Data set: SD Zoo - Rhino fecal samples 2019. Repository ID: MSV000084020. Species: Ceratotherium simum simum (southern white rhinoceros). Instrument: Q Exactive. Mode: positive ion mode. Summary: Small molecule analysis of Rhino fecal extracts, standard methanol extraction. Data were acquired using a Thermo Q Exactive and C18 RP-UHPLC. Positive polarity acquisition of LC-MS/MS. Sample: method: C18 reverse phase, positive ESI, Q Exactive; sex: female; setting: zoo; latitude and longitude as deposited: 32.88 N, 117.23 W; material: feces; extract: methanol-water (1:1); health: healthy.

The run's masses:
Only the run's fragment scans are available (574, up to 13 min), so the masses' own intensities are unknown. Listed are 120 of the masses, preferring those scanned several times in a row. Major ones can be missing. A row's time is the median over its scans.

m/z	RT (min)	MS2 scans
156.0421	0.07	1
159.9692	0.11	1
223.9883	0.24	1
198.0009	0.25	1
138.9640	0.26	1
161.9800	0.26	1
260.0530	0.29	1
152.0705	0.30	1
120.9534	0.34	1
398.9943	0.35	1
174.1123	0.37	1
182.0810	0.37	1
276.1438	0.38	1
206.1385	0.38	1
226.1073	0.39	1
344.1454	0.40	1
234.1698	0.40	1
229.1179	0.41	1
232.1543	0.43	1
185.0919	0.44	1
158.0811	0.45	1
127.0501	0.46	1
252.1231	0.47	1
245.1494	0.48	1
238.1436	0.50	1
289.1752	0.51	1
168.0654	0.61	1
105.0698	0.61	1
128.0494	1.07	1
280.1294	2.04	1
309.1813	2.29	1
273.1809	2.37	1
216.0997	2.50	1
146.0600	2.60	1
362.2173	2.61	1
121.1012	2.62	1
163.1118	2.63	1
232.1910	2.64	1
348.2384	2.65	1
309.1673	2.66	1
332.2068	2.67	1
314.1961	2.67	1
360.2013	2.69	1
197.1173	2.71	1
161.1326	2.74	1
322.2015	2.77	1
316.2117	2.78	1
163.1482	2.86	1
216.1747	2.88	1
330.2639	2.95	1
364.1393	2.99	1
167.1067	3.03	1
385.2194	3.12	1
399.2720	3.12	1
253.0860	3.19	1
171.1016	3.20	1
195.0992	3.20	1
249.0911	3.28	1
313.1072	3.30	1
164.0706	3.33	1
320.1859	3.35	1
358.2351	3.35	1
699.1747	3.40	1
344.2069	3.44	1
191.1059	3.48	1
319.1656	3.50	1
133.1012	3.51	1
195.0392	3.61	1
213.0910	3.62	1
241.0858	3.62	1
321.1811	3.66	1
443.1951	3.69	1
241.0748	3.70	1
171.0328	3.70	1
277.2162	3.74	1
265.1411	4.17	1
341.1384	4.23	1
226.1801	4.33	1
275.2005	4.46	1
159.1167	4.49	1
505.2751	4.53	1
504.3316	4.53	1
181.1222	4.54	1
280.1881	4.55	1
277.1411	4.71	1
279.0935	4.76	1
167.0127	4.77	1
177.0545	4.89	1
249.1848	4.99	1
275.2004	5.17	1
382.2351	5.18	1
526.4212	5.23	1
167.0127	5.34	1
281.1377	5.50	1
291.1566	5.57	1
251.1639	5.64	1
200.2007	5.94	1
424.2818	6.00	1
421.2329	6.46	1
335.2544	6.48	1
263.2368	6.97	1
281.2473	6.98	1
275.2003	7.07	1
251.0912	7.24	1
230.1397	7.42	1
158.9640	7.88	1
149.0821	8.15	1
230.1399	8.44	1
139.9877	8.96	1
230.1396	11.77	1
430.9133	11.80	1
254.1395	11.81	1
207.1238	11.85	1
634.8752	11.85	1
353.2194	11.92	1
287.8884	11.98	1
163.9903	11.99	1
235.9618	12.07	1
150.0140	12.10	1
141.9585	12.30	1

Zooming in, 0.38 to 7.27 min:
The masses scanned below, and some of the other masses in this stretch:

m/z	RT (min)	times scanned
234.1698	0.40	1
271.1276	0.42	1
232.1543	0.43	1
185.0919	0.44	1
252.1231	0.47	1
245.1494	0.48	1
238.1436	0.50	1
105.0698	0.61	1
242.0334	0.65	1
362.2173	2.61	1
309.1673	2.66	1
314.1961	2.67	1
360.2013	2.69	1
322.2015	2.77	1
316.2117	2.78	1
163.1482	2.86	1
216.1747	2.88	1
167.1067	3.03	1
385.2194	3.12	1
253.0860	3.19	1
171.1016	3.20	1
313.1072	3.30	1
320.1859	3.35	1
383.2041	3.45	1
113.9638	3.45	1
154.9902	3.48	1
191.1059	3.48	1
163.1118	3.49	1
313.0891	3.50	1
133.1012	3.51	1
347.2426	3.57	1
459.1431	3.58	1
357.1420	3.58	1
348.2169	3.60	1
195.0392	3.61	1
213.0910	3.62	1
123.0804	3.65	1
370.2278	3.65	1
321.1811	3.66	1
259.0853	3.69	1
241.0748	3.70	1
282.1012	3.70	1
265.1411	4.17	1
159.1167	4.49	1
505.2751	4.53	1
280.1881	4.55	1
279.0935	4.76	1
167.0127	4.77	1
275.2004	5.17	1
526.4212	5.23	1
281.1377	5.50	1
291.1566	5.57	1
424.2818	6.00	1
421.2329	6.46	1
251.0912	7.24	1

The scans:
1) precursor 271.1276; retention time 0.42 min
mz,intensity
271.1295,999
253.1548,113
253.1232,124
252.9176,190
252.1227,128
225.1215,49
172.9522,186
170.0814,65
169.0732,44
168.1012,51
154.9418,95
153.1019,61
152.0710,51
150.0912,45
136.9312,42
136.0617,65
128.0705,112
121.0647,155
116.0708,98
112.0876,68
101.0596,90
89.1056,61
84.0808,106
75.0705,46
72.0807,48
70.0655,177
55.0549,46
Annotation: Neutral losses: CH2O2 to 225.1215. By mass alone: 170.0814 C8H12NO3+, 153.1019 C8H13N2O+, 152.0710 C8H10NO2+, 150.0912 C9H12NO+, 136.0617 C5H6N5+, 128.0705 C6H10NO2+, 121.0647 C8H9O+, 116.0708 C5H10NO2+, 101.0596 C5H9O2+, 84.0808 C5H10N+, 72.0807 C4H10N+, 70.0655 C4H8N+. Often a marker: 136.0617 (protonated adenine), 84.0808 (lysine or pipecolate immonium), 70.0655 (proline immonium); isomers are possible.

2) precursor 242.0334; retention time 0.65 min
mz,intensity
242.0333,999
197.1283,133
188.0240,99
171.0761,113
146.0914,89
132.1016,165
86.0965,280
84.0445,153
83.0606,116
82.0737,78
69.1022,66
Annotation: By mass alone: 86.0965 C5H12N+, 84.0445 C4H6NO+, 83.0606 C4H7N2+. Often a marker: 86.0965 (leucine or isoleucine immonium), 84.0445 (glutamate or glutamine fragment); isomers are possible.

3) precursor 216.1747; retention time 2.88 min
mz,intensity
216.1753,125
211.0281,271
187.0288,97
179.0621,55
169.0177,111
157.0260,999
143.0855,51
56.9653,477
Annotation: Best ion formula, uncertain: C15H22N+. Another ion of the same compound would help confirm this. Some main peaks are unassigned, so the spectrum may be mixed.

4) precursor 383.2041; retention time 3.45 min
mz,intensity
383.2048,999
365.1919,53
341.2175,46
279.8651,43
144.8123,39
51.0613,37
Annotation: Best ion formula, uncertain: C18H32NaO7+. This scan alone may not settle the call.

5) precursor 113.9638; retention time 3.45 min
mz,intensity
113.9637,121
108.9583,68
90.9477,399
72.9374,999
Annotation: Probably not a sample metabolite as such: iron adduct ion, FeC2H4NO+. Estimated probability 0.97.

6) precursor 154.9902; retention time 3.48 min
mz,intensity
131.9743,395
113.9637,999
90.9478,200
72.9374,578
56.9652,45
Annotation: Likely inorganic or metal-containing ion. Estimated probability 0.80.

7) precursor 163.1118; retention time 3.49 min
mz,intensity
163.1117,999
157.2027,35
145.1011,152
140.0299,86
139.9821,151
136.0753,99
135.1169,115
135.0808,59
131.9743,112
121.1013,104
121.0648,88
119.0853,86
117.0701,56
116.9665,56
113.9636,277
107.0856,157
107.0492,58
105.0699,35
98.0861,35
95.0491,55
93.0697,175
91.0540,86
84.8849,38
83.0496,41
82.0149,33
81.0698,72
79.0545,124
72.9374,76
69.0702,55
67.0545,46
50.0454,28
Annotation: Ion formula C11H15O+; adduct and structure open. Estimated probability 1.00.
Fragment ions:
  67.0545 C5H7+ (C6H8O lost)
  69.0702 C5H9+ (C6H6O lost)
  79.0545 C6H7+ (C5H8O lost)
  81.0698 C6H9+ (C5H6O lost)
  83.0496 C5H7O+ (C6H8 lost)
  91.0540 C7H7+ (C4H8O lost)
  93.0697 C7H9+ (C4H6O lost)
  95.0491 C6H7O+ (C5H8 lost)
  105.0699 C8H9+ (C3H6O lost)
  107.0492 C7H7O+ (C4H8 lost)
  107.0856 C8H11+ (C3H4O lost)
  117.0701 C9H9+ (C2H6O lost)
  119.0853 C9H11+ (C2H4O lost)
  121.0648 C8H9O+ (C3H6 lost)
  121.1013 C9H13+ (C2H2O lost)
  135.0808 C9H11O+ (C2H4 lost)
  135.1169 C10H15+ (CO lost)
  145.1011 C11H13+ (H2O lost)
  163.1117 C11H15O+ (precursor)

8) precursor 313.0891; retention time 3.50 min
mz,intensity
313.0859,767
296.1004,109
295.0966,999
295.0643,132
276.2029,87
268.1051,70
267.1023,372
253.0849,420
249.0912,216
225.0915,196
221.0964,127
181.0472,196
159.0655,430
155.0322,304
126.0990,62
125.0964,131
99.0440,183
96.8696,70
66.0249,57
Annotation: Neutral losses: C5H8O4 to 181.0472. By mass alone: 159.0655 C7H11O4+, 125.0964 C8H13O+, 99.0440 C5H7O2+.

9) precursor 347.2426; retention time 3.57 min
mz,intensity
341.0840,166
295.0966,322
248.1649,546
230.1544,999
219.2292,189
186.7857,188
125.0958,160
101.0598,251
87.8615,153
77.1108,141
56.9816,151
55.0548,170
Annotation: Best ion formula, uncertain: C18H35O6+. This scan alone may not settle the call. Some main peaks are unassigned, so the spectrum may be mixed.

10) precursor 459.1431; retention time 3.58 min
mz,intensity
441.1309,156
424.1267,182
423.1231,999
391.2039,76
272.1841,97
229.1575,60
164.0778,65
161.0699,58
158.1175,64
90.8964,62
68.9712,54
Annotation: Best ion formula, uncertain: C27H23O7+. Another ion of the same compound would help confirm this. Estimated probability 0.83.
Fragment ions:
  423.1231 C27H19O5+ (2 H2O lost)

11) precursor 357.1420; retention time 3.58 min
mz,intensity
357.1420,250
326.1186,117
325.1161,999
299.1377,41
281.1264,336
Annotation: Likely formula C17H22N2O5 ([M+Na]+, ion C17H22N2NaO5+). Estimated probability 0.80.
Fragment ions:
  281.1264 C15H18N2NaO2+ (C2H4O3 lost)
  325.1161 C16H18N2NaO4+ (CH4O lost)
  357.1420 C17H22N2NaO5+ (precursor)

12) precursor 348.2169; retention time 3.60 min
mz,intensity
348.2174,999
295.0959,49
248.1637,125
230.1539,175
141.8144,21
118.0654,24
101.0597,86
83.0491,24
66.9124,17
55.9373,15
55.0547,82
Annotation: Best ion formula, uncertain: C20H30NO4+. Estimated probability 0.89.
Fragment ions:
  55.0547 C4H7+
  83.0491 C5H7O+
  101.0597 C5H9O2+
  118.0654 C8H8N+
  230.1539 C15H20NO+
  248.1637 C15H22NO2+
  348.2174 C20H30NO4+ (precursor)
Possible structures for C20H30NO4 [M]+ (probability):
  O=C(O)CCCCCCCC=Cc1cccc[n+]1CCCCC(=O)O (in silico), p=0.13
  O=C(O)CCCCCCCC=Cc1ccc[n+](CCCCC(=O)O)c1 (in silico), p=0.04
  something else, p=0.83

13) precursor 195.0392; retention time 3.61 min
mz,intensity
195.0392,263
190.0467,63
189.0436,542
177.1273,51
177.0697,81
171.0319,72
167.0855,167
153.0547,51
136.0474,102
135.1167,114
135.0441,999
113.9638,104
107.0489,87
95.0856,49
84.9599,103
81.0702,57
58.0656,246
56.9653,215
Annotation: No confident match or formula.

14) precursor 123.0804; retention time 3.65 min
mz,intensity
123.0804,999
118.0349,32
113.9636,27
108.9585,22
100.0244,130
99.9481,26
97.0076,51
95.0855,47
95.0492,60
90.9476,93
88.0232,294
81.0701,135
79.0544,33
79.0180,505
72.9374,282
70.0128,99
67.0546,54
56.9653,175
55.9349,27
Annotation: Likely formula C8H10O ([M+H]+, ion C8H11O+).

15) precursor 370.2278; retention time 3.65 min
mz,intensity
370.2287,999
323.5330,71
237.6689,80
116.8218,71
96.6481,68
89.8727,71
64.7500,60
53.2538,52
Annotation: Best ion formula, uncertain: C18H34NaO6+. What was isolated is the M+1 isotope of that ion.

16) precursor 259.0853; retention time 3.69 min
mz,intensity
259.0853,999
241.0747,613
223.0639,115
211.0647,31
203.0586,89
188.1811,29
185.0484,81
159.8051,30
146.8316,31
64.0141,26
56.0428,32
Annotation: Likely metal adduct ion. Estimated probability 0.90.

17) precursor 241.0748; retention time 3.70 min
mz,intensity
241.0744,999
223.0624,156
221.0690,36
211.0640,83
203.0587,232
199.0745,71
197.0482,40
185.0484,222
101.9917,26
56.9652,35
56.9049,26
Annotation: Neutral losses: HF to 221.0690, CH2O to 211.0640.

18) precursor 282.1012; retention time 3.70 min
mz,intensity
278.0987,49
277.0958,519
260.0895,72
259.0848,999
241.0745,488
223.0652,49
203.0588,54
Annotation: Likely metal adduct ion. Estimated probability 0.75.

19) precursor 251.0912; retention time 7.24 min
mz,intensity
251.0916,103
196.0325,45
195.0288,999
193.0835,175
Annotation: Likely formula C13H14O5 ([M+H]+, ion C13H15O5+). Estimated probability 0.73.
Fragment ions:
  195.0288 C9H7O5+ (C4H8 lost)
  251.0916 C13H15O5+ (precursor)

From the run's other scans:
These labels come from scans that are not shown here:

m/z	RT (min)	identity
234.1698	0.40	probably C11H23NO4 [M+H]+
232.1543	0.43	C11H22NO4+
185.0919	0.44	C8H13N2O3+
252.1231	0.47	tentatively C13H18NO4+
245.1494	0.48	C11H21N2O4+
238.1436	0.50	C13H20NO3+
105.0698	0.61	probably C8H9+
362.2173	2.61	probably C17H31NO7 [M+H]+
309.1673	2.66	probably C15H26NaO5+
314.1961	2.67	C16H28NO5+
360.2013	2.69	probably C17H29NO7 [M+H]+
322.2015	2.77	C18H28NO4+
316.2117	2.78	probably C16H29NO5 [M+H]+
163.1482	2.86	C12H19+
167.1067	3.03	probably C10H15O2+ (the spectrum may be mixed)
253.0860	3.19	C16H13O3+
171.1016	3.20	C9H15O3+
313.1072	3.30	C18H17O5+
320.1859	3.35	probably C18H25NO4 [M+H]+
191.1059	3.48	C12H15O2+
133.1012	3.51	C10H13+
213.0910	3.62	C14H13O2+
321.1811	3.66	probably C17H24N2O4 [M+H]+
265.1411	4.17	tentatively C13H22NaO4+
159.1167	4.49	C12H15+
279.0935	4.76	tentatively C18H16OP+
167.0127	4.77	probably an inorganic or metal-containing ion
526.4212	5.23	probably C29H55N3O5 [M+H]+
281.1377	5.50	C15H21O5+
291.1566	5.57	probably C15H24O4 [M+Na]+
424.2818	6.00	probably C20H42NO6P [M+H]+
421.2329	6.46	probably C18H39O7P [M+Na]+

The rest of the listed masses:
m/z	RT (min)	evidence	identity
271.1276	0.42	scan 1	no label
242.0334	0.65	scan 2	no label
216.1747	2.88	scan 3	tentatively C15H22N+ (the spectrum may be mixed)
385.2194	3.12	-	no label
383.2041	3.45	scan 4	tentatively C18H32NaO7+
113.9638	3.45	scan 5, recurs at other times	probably an iron adduct ion (perhaps background, or a peak's tail)
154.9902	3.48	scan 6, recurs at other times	probably an inorganic or metal-containing ion (perhaps background, or a peak's tail)
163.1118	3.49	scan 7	C11H15O+
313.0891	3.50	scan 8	no label
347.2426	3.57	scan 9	tentatively C18H35O6+ (the spectrum may be mixed)
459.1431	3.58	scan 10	tentatively C27H23O7+
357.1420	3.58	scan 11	probably C17H22N2O5 [M+Na]+
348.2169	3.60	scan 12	tentatively C20H30NO4+
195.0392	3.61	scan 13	no label
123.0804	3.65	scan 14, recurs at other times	probably C8H10O [M+H]+ (perhaps background, or a peak's tail)
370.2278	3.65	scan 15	perhaps an isotope peak of C18H34NaO6+
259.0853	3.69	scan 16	probably a metal adduct ion
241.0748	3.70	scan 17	no label
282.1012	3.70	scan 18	probably a metal adduct ion
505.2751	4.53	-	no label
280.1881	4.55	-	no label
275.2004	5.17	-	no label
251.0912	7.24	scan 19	probably C13H14O5 [M+H]+